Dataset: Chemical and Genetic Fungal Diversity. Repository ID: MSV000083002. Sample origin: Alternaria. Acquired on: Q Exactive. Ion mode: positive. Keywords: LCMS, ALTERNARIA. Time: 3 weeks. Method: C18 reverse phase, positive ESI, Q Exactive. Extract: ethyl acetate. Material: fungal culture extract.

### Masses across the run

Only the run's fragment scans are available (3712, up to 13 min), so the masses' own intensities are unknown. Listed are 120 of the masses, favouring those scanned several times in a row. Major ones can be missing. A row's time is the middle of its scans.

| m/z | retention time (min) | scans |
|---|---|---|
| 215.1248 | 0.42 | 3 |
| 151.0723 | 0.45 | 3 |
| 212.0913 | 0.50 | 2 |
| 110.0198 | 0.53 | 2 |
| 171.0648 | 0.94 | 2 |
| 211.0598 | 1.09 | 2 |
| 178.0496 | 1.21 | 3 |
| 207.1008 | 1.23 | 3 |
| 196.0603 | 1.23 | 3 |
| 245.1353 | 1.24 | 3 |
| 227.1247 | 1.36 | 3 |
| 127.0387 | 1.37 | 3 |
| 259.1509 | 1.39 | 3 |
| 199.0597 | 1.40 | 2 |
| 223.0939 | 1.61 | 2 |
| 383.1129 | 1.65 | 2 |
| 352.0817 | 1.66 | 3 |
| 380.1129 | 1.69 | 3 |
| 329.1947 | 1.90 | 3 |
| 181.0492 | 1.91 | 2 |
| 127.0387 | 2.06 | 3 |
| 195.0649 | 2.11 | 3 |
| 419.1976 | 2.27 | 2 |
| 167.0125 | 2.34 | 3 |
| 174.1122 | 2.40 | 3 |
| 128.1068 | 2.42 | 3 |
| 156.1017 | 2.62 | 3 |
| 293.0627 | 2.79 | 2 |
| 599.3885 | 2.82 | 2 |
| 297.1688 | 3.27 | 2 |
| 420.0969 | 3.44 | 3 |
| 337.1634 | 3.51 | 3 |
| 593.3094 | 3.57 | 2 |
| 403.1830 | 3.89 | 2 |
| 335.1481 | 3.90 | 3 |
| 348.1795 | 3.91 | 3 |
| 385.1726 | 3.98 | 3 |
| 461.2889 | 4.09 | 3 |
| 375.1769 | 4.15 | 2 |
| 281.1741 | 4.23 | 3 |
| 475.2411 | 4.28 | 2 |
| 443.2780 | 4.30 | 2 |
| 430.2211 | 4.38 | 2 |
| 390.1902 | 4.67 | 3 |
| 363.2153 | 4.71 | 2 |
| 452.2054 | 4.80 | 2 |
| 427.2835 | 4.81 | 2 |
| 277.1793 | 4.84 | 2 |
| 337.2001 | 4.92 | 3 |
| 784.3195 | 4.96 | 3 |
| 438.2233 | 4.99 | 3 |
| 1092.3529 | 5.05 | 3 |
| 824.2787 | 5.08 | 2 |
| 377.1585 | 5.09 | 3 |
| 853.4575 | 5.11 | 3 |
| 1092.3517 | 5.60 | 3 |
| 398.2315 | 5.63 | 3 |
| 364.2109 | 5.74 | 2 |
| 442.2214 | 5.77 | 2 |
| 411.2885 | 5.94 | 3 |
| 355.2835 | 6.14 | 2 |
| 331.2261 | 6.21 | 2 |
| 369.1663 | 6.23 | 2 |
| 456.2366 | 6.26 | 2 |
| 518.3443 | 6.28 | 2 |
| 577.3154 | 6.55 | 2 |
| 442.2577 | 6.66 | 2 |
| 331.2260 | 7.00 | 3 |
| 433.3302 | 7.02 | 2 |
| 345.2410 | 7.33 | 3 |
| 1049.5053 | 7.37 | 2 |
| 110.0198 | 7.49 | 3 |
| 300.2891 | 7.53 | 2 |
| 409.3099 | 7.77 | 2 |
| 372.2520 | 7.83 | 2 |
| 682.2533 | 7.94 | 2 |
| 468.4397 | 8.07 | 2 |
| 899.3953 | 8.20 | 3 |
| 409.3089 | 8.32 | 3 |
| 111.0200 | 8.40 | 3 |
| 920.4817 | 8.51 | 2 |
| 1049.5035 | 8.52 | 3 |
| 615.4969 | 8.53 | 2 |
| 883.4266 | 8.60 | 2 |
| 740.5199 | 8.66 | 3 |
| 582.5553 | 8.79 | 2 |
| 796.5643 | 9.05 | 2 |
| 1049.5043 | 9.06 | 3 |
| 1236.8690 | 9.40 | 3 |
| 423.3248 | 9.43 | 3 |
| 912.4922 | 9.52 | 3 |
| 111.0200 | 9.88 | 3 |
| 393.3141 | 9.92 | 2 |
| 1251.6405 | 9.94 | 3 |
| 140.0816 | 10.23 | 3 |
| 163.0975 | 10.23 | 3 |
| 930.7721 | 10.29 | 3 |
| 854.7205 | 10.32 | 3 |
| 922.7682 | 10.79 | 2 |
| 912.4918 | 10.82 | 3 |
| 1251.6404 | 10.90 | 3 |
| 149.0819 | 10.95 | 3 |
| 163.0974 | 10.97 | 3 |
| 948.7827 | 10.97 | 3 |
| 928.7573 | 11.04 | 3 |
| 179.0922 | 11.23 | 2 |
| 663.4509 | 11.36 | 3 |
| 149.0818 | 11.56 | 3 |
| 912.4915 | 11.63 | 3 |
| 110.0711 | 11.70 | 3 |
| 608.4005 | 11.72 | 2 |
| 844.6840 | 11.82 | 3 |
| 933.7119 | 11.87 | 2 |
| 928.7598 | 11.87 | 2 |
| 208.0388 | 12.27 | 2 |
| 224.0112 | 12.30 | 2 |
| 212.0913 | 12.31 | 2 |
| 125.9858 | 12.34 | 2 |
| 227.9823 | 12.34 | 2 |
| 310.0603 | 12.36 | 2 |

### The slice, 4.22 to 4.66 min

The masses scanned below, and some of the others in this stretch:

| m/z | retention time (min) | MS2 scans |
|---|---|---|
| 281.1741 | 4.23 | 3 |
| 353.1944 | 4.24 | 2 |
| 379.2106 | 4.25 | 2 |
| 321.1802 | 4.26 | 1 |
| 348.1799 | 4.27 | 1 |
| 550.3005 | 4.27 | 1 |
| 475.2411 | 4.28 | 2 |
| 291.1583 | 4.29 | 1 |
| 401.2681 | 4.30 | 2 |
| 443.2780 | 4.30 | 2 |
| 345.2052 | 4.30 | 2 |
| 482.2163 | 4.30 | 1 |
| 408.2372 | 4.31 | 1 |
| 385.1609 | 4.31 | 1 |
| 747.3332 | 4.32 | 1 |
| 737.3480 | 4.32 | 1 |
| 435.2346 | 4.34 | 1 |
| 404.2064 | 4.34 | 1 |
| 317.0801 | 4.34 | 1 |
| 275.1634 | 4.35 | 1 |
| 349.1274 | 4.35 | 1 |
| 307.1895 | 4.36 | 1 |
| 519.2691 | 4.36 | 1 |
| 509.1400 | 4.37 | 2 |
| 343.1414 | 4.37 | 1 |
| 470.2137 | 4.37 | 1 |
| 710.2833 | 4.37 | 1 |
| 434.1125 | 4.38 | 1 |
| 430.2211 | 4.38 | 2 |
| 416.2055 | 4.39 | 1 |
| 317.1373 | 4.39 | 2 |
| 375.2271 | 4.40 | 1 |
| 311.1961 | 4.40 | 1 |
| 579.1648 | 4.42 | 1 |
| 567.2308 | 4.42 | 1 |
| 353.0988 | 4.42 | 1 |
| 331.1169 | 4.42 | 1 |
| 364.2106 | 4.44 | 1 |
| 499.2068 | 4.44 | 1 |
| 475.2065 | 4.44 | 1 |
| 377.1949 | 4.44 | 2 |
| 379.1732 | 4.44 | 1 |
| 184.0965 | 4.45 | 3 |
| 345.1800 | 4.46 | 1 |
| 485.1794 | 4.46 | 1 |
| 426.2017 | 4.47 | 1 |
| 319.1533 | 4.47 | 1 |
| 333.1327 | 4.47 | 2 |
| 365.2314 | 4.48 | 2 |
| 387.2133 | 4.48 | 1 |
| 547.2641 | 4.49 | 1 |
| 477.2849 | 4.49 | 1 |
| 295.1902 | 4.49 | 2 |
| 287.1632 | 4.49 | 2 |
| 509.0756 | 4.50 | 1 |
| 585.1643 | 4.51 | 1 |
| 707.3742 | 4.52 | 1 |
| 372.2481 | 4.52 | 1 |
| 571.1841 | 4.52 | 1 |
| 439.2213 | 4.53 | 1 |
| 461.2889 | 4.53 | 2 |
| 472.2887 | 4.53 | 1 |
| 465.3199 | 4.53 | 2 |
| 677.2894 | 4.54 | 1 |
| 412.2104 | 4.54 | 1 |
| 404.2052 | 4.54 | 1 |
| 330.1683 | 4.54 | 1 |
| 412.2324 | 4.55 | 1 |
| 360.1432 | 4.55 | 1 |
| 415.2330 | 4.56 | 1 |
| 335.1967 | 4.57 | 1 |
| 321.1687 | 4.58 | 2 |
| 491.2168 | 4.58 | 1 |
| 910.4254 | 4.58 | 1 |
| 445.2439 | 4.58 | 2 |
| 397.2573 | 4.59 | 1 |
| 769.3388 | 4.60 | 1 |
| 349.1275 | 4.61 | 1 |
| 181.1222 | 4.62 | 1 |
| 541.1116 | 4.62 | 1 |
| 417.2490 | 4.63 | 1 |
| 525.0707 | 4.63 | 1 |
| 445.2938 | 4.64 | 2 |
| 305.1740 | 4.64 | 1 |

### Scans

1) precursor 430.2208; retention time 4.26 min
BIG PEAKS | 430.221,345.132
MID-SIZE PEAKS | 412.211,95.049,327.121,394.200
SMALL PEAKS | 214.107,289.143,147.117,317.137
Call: Tentative composition C24H32NO6+. A better scan would help confirm this.
Peaks: 95.049: C6H7O+; 147.117: C11H15+; 214.107: C10H16NO4+; 289.143: C17H21O4+ (C7H11NO2 lost); 317.137: C18H21O5+ (C6H11NO lost); 327.121: C19H19O5+ (C5H13NO lost); 345.132: C19H21O6+ (C5H11N lost); 394.200: C24H28NO4+ (2 H2O lost); 412.211: C24H30NO5+ (H2O lost); 430.221: precursor

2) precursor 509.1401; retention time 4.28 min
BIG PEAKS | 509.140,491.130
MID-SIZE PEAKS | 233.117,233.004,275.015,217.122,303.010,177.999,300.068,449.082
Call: Ion C25H26NaO10+, likely [M+Na]+ of C25H26O10; structure open. A better scan would help confirm this.
Peaks: 217.122: C14H17O2+; 233.004: C9H6NaO6+; 233.117: C14H17O3+; 275.015: C11H8NaO7+; 303.010: C12H8NaO8+; 449.082: C22H18NaO9+ (C3H8O lost); 491.130: C25H24NaO9+ (H2O lost); 509.140: precursor

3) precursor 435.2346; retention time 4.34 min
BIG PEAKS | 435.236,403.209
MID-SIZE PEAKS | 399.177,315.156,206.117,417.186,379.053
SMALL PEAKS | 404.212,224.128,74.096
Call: Ion C22H36NaO7+, likely [M+Na]+ of C22H36O7; structure open.
Peaks: 315.156: C17H24NaO4+ (C5H12O3 lost); 403.209: C21H32NaO6+ (CH4O lost); 435.236: precursor

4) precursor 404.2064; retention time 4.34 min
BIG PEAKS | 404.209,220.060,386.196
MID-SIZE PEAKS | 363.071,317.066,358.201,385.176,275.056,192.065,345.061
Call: Neutral losses: H2O to 386.196, CH2O2 to 358.201.

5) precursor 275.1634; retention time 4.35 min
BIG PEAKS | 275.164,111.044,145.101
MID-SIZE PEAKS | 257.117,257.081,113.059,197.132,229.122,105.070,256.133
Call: The ion is C17H23O3+.
Peaks: 105.070: C8H9+ (C9H14O3 lost); 111.044: C6H7O2+ (C11H16O lost); 113.059: C6H9O2+ (C11H14O lost); 145.101: C11H13+ (C6H10O3 lost); 197.132: C15H17+ (C2H6O3 lost); 229.122: C15H17O2+ (C2H6O lost); 275.164: precursor

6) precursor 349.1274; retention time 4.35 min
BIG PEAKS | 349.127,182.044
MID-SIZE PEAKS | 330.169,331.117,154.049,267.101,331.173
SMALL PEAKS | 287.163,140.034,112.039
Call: The ion is C18H21O7+. Another ion of the same compound would help confirm this.

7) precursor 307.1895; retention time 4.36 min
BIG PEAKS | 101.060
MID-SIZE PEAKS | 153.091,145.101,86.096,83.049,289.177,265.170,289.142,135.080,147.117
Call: Small ions: 147.117 C11H15+, 145.101 C11H13+, 135.080 C9H11O+, 101.060 C5H9O2+, 86.096 C5H12N+, 83.049 C5H7O+.

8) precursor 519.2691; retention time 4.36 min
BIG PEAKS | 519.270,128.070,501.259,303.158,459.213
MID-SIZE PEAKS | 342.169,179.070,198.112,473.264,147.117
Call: Ion C27H39N2O8+, likely [M+H]+ of C27H38N2O8; structure open.
Peaks: 128.070: C6H10NO2+; 147.117: C11H15+; 179.070: C10H11O3+; 198.112: C10H16NO3+; 303.158: C18H23O4+; 342.169: C20H24NO4+ (C7H15NO4 lost); 459.213: C24H31N2O7+ (C3H8O lost); 473.264: C26H37N2O6+ (CH2O2 lost); 501.259: C27H37N2O7+ (H2O lost); 519.270: precursor

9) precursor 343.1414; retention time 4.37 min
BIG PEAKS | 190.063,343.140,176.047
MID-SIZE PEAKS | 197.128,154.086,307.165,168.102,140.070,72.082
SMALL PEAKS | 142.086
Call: Neutral losses: HCl to 307.165. Small ions: 154.086 C8H12NO2+, 142.086 C7H12NO2+, 140.070 C7H10NO2+.

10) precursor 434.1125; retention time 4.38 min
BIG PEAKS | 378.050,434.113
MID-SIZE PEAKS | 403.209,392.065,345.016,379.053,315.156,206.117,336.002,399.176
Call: Neutral losses: C3H6 to 392.065, C4H8 to 378.050.

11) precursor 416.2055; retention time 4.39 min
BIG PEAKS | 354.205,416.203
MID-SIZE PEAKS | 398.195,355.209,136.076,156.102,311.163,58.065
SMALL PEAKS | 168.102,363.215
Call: Level 4: C23H30NO6+.
Peaks: 58.065: C3H8N+; 136.076: C8H10NO+; 156.102: C8H14NO2+; 168.102: C9H14NO2+; 311.163: C20H23O3+ (C3H7NO3 lost); 354.205: C22H28NO3+ (CH2O3 lost); 398.195: C23H28NO5+ (H2O lost); 416.203: precursor

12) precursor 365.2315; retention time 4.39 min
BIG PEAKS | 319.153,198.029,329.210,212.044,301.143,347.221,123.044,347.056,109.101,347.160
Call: Neutral losses: H2O to 347.221, 2 H2O to 329.210. Small ions: 123.044 C7H7O2+, 109.101 C8H13+.

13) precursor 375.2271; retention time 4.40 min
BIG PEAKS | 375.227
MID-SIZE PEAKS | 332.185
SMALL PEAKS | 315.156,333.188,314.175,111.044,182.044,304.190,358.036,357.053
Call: Tentative composition C21H31N2O4+. Another ion of the same compound would help confirm this.
Peaks: 111.044: C6H7O2+; 182.044: C8H8NO4+ (C13H23N lost); 304.190: C18H26NO3+ (C3H5NO lost); 314.175: C19H24NO3+ (C2H7NO lost); 332.185: C19H26NO4+ (C2H5N lost); 375.227: precursor

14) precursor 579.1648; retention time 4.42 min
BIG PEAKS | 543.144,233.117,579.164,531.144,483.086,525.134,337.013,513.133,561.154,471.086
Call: Formula candidates: C34H27O9+ 0.64. Under C34H27O9+: assigned product ions: 561.154 C34H25O8+, 543.144 C34H23O7+, 531.144 C33H23O7+, 525.134 C34H21O6+, 513.133 C33H21O6+, 233.117 C14H17O3+. Neutral losses: H2O to 561.154, 2 H2O to 543.144, 3 H2O to 525.134.

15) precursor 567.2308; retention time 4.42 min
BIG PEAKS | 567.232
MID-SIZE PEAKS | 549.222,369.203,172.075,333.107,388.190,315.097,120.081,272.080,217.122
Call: Formula candidates: C30H35N2O9+ 0.38; C28H36N2NaO9+ 0.22. Neutral losses: H2O to 549.222. Small ions: 120.081 C8H10N+. Commonly read as 120.081 (phenylalanine immonium), though other structures fit.

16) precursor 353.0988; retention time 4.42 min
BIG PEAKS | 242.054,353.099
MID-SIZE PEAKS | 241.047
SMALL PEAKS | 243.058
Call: Ion C18H18NaO6+, likely [M+Na]+ of C18H18O6; structure open.
Peaks: 241.047: C12H10NaO4+ (C6H8O2 lost); 242.054: C12H11NaO4+•; 353.099: precursor

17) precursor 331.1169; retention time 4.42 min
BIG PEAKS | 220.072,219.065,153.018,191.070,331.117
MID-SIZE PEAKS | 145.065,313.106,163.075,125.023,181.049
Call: Comes out with scan 16, and together they fit one molecule, C18H18O6, as [M+Na]+ there and [M+H]+ here. The ion is then C18H19O6+.
Peaks: 125.023: C6H5O3+; 145.065: C10H9O+ (C8H10O5 lost); 153.018: C7H5O4+ (C11H14O2 lost); 163.075: C10H11O2+ (C8H8O4 lost); 181.049: C9H9O4+ (C9H10O2 lost); 191.070: C11H11O3+ (C7H8O3 lost); 219.065: C12H11O4+ (C6H8O2 lost); 220.072: C12H12O4+•; 313.106: C18H17O5+ (H2O lost); 331.117: precursor

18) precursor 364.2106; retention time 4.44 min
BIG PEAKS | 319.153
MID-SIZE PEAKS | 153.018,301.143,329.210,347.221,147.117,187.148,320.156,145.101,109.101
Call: Formula candidates: C20H30NO5+ 0.45. Neutral losses: C2H7N to 319.153. Small ions: 147.117 C11H15+, 145.101 C11H13+, 109.101 C8H13+.

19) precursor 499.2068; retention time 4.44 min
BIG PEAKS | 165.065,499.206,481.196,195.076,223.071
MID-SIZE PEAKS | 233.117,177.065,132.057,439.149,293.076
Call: Ion C26H31N2O8+, likely [M+H]+ of C26H30N2O8; structure open.
Peaks: 132.057: C9H8O+•; 165.065: C8H9N2O2+; 177.065: C9H9N2O2+; 195.076: C9H11N2O3+; 223.071: C10H11N2O4+; 233.117: C14H17O3+; 293.076: C13H13N2O6+; 439.149: C23H23N2O7+ (C3H8O lost); 481.196: C26H29N2O7+ (H2O lost); 499.206: precursor

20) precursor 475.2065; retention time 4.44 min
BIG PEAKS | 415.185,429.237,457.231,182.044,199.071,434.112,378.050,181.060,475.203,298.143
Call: Neutral losses: C2H4O2 to 415.185.

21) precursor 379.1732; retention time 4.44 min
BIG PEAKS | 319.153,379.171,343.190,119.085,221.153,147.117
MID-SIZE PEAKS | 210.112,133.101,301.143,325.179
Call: Ion C20H27O7+, likely [M+H]+ of C20H26O7; structure open. A better scan would help confirm this.
Peaks: 119.085: C9H11+; 133.101: C10H13+; 147.117: C11H15+; 221.153: C14H21O2+ (C6H6O5 lost); 301.143: C18H21O4+ (C2H6O3 lost); 319.153: C18H23O5+ (C2H4O2 lost); 379.171: precursor

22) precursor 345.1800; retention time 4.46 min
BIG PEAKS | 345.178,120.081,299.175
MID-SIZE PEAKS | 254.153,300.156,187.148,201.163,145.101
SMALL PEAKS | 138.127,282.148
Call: The ion is C19H25N2O4+. Likely class: Carboxylic acids and derivatives.
Peaks: 120.081: C8H10N+; 138.127: C9H16N+; 145.101: C11H13+; 187.148: C14H19+ (C5H6N2O4 lost); 201.163: C15H21+ (C4H4N2O4 lost); 254.153: C17H20NO+ (C2H5NO3 lost); 282.148: C18H20NO2+ (CH5NO2 lost); 299.175: C18H23N2O2+ (CH2O2 lost); 345.178: precursor

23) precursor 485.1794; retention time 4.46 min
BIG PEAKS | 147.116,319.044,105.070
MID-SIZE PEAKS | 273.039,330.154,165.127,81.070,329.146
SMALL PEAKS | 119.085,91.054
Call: Tentative composition C26H29O9+. Another ion of the same compound would help confirm this.
Peaks: 81.070: C6H9+; 91.054: C7H7+; 105.070: C8H9+; 119.085: C9H11+; 147.116: C11H15+; 165.127: C11H17O+; 273.039: C14H9O6+; 319.044: C15H11O8+ (C11H18O lost)

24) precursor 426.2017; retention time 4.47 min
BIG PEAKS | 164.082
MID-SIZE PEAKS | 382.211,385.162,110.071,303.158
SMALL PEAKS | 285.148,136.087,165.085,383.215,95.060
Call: Formula candidates: C23H28N3O5+ 0.64. The first would be C23H27N3O5 as [M+H]+. Under C23H28N3O5+: assigned ions: 382.211 C22H28N3O3+, 303.158 C18H23O4+, 285.148 C18H21O3+, 164.082 C8H10N3O+, 136.087 C7H10N3+, 110.071 C5H8N3+. Neutral losses: CO2 to 382.211.

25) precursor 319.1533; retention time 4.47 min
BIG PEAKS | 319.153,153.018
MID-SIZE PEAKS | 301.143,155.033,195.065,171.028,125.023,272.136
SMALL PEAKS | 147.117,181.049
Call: The ion is C18H23O5+.
Peaks: 125.023: C6H5O3+ (C12H18O2 lost); 147.117: C11H15+ (C7H8O5 lost); 153.018: C7H5O4+ (C11H18O lost); 155.033: C7H7O4+ (C11H16O lost); 171.028: C7H7O5+ (C11H16 lost); 181.049: C9H9O4+ (C9H14O lost); 195.065: C10H11O4+ (C8H12O lost); 301.143: C18H21O4+ (H2O lost); 319.153: precursor

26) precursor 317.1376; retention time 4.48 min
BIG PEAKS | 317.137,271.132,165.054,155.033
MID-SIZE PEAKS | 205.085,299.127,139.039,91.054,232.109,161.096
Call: The ion is C18H21O5+.
Peaks: 91.054: C7H7+; 139.039: C7H7O3+ (C11H14O2 lost); 155.033: C7H7O4+ (C11H14O lost); 161.096: C11H13O+ (C7H8O4 lost); 165.054: C9H9O3+ (C9H12O2 lost); 205.085: C12H13O3+ (C6H8O2 lost); 232.109: C14H16O3+•; 271.132: C17H19O3+ (CH2O2 lost); 299.127: C18H19O4+ (H2O lost); 317.137: precursor

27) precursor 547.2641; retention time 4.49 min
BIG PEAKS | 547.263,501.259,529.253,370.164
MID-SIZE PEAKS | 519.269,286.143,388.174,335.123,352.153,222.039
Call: Ion C28H39N2O9+, likely [M+H]+ of C28H38N2O9; structure open.
Peaks: 222.039: C10H8NO5+; 286.143: C17H20NO3+; 335.123: C16H19N2O6+; 352.153: C21H22NO4+ (C7H17NO5 lost); 370.164: C21H24NO5+ (C7H15NO4 lost); 388.174: C21H26NO6+ (C7H13NO3 lost); 501.259: C27H37N2O7+ (CH2O2 lost); 519.269: C27H39N2O8+ (CO lost); 529.253: C28H37N2O8+ (H2O lost); 547.263: precursor

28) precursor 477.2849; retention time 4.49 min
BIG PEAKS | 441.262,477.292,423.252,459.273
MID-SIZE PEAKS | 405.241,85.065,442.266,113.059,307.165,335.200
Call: Small ions: 113.059 C6H9O2+, 85.065 C5H9O+.

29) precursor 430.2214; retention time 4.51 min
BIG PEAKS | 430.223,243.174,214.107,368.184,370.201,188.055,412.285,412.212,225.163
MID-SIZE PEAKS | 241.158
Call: Ion C24H32NO6+, likely [M+H]+ of C24H31NO6; structure open.
Peaks: 188.055: C7H10NO5+; 214.107: C10H16NO4+; 225.163: C17H21+; 241.158: C17H21O+ (C7H11NO5 lost); 243.174: C17H23O+ (C7H9NO5 lost); 368.184: C22H26NO4+ (C2H6O2 lost); 370.201: C22H28NO4+ (C2H4O2 lost); 412.212: C24H30NO5+ (H2O lost); 430.223: precursor

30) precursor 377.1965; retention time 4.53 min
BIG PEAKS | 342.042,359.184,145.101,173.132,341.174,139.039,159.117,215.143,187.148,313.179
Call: Small ions: 173.132 C13H17+, 159.117 C12H15+, 145.101 C11H13+, 139.039 C7H7O3+.

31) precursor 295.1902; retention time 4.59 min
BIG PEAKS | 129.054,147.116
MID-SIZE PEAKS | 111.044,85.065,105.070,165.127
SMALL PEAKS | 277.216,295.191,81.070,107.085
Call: The ion is C17H27O4+.
Peaks: 81.070: C6H9+; 85.065: C5H9O+; 105.070: C8H9+ (C9H18O4 lost); 107.085: C8H11+ (C9H16O4 lost); 111.044: C6H7O2+ (C11H20O2 lost); 129.054: C6H9O3+ (C11H18O lost); 147.116: C11H15+ (C6H12O4 lost); 165.127: C11H17O+ (C6H10O3 lost); 295.191: precursor

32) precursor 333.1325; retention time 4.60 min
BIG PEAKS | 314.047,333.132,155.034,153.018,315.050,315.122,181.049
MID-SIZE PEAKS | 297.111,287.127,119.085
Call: Ion C18H21O6+, likely [M+H]+ of C18H20O6; structure open.
Peaks: 119.085: C9H11+; 153.018: C7H5O4+ (C11H16O2 lost); 155.034: C7H7O4+ (C11H14O2 lost); 181.049: C9H9O4+ (C9H12O2 lost); 287.127: C17H19O4+ (CH2O2 lost); 297.111: C18H17O4+ (2 H2O lost); 315.122: C18H19O5+ (H2O lost); 333.132: precursor

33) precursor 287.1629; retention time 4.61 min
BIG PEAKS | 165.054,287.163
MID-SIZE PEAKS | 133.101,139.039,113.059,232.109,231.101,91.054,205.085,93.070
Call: The ion is C18H23O3+.
Peaks: 91.054: C7H7+ (C11H16O3 lost); 93.070: C7H9+ (C11H14O3 lost); 113.059: C6H9O2+ (C12H14O lost); 133.101: C10H13+ (C8H10O3 lost); 139.039: C7H7O3+ (C11H16 lost); 165.054: C9H9O3+ (C9H14 lost); 205.085: C12H13O3+ (C6H10 lost); 231.101: C14H15O3+ (C4H8 lost); 232.109: C14H16O3+•; 287.163: precursor

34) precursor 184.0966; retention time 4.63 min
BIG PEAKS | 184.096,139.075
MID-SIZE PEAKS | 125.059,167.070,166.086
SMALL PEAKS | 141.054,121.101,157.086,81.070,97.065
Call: Ion C9H14NO3+, likely [M+H]+ of C9H13NO3; structure open.
Candidates for C9H13NO3 [M+H]+, with the chance of each: 3-Aipta, CC(=O)C1=C(O)C(C(C)C)NC1=O, p=0.15; none of these, p=0.85
Peaks: 81.070: C6H9+ (C3H5NO3 lost); 97.065: C6H9O+ (C3H5NO2 lost); 125.059: C7H9O2+ (C2H5NO lost); 139.075: C8H11O2+ (CH3NO lost); 141.054: C7H9O3+ (C2H5N lost); 157.086: C8H13O3+ (HCN lost); 166.086: C9H12NO2+ (H2O lost); 167.070: C9H11O3+ (NH3 lost); 184.096: precursor

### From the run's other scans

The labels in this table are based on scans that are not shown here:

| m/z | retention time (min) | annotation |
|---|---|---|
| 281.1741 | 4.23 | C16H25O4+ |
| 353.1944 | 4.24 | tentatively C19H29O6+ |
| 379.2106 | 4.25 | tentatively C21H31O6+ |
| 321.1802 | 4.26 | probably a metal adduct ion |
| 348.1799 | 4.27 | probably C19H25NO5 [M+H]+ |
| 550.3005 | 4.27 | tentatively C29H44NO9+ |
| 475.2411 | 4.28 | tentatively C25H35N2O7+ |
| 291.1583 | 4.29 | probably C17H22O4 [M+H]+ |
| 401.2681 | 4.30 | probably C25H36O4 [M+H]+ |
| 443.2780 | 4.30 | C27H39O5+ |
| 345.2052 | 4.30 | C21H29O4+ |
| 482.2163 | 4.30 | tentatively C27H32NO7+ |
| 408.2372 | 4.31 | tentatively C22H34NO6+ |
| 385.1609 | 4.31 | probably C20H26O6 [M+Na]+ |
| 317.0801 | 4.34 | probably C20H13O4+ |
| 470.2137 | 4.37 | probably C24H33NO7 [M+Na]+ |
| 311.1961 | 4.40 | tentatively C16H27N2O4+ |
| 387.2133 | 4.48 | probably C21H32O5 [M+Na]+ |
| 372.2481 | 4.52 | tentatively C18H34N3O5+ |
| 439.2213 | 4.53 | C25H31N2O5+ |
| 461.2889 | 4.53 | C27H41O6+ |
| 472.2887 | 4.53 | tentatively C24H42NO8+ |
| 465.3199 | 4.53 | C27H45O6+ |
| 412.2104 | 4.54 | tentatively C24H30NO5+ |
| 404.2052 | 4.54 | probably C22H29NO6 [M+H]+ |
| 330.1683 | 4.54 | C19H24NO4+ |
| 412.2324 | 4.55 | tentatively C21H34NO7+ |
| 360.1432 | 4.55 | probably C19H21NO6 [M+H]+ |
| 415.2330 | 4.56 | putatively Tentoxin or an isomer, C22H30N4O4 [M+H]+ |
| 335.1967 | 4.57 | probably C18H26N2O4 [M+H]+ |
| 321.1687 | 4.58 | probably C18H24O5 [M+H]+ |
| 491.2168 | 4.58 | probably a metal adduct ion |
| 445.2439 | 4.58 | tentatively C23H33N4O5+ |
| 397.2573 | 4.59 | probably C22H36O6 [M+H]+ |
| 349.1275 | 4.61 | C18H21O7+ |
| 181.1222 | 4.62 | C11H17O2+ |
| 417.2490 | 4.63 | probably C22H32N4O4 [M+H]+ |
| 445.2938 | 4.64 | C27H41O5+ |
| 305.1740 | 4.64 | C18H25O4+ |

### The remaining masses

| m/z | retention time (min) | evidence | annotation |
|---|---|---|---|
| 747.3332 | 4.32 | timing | probably [2M+Na]+ of the molecule that gives 385.1609 (C20H26O6) |
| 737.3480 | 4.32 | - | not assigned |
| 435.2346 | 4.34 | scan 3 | probably C22H36O7 [M+Na]+ |
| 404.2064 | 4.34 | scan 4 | not assigned |
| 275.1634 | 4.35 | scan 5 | C17H23O3+ |
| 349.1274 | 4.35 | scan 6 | probably C18H21O7+ |
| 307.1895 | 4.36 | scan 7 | not assigned |
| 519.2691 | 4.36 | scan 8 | probably C27H38N2O8 [M+H]+ |
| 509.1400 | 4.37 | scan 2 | probably C25H26O10 [M+Na]+ |
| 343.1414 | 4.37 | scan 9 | not assigned |
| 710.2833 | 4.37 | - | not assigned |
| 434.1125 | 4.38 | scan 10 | not assigned |
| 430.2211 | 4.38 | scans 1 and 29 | probably C24H31NO6 [M+H]+ |
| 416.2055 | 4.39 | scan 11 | C23H30NO6+ |
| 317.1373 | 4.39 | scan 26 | C18H21O5+ |
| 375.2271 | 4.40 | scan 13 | tentatively C21H31N2O4+ |
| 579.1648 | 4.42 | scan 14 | not assigned |
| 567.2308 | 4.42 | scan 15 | not assigned |
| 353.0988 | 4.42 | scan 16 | probably C18H18O6 [M+Na]+ |
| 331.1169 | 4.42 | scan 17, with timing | probably [M+H]+ of the molecule that gives 353.0988 (C18H18O6) |
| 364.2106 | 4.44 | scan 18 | not assigned |
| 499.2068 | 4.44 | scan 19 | probably C26H30N2O8 [M+H]+ |
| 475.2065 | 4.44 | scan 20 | not assigned |
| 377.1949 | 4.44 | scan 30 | not assigned |
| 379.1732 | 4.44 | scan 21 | probably C20H26O7 [M+H]+ |
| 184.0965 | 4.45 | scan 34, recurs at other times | probably C9H13NO3 [M+H]+ (perhaps background, or a peak's tail) |
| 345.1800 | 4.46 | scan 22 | C19H25N2O4+ |
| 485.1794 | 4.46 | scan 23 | tentatively C26H29O9+ |
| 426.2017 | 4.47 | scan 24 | not assigned |
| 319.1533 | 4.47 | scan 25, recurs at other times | C18H23O5+ (perhaps background, or a peak's tail) |
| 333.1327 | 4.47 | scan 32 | probably C18H20O6 [M+H]+ |
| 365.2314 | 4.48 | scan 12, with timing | probably [M+H]+ of the molecule that gives 387.2133 (C21H32O5) |
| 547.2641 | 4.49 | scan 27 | probably C28H38N2O9 [M+H]+ |
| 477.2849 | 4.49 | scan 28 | not assigned |
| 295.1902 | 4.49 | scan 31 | C17H27O4+ |
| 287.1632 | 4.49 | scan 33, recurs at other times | C18H23O3+ (perhaps background, or a peak's tail) |
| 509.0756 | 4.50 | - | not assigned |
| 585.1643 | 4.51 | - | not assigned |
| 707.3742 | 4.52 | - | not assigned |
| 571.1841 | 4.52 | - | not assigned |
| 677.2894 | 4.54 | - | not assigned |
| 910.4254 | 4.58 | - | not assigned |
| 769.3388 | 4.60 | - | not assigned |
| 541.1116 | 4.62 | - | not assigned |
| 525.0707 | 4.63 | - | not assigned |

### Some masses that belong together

- At 4.31 min, 2 masses probably come from one molecule, C20H26O6: 385.1609 [M+Na]+ and 747.3332 [2M+Na]+.
- At 4.42 min, 2 masses probably come from one molecule, C18H18O6: 353.0988 [M+Na]+ and 331.1169 [M+H]+.
- At 4.48 min, 2 masses probably come from one molecule, C21H32O5: 387.2133 [M+Na]+ and 365.2314 [M+H]+.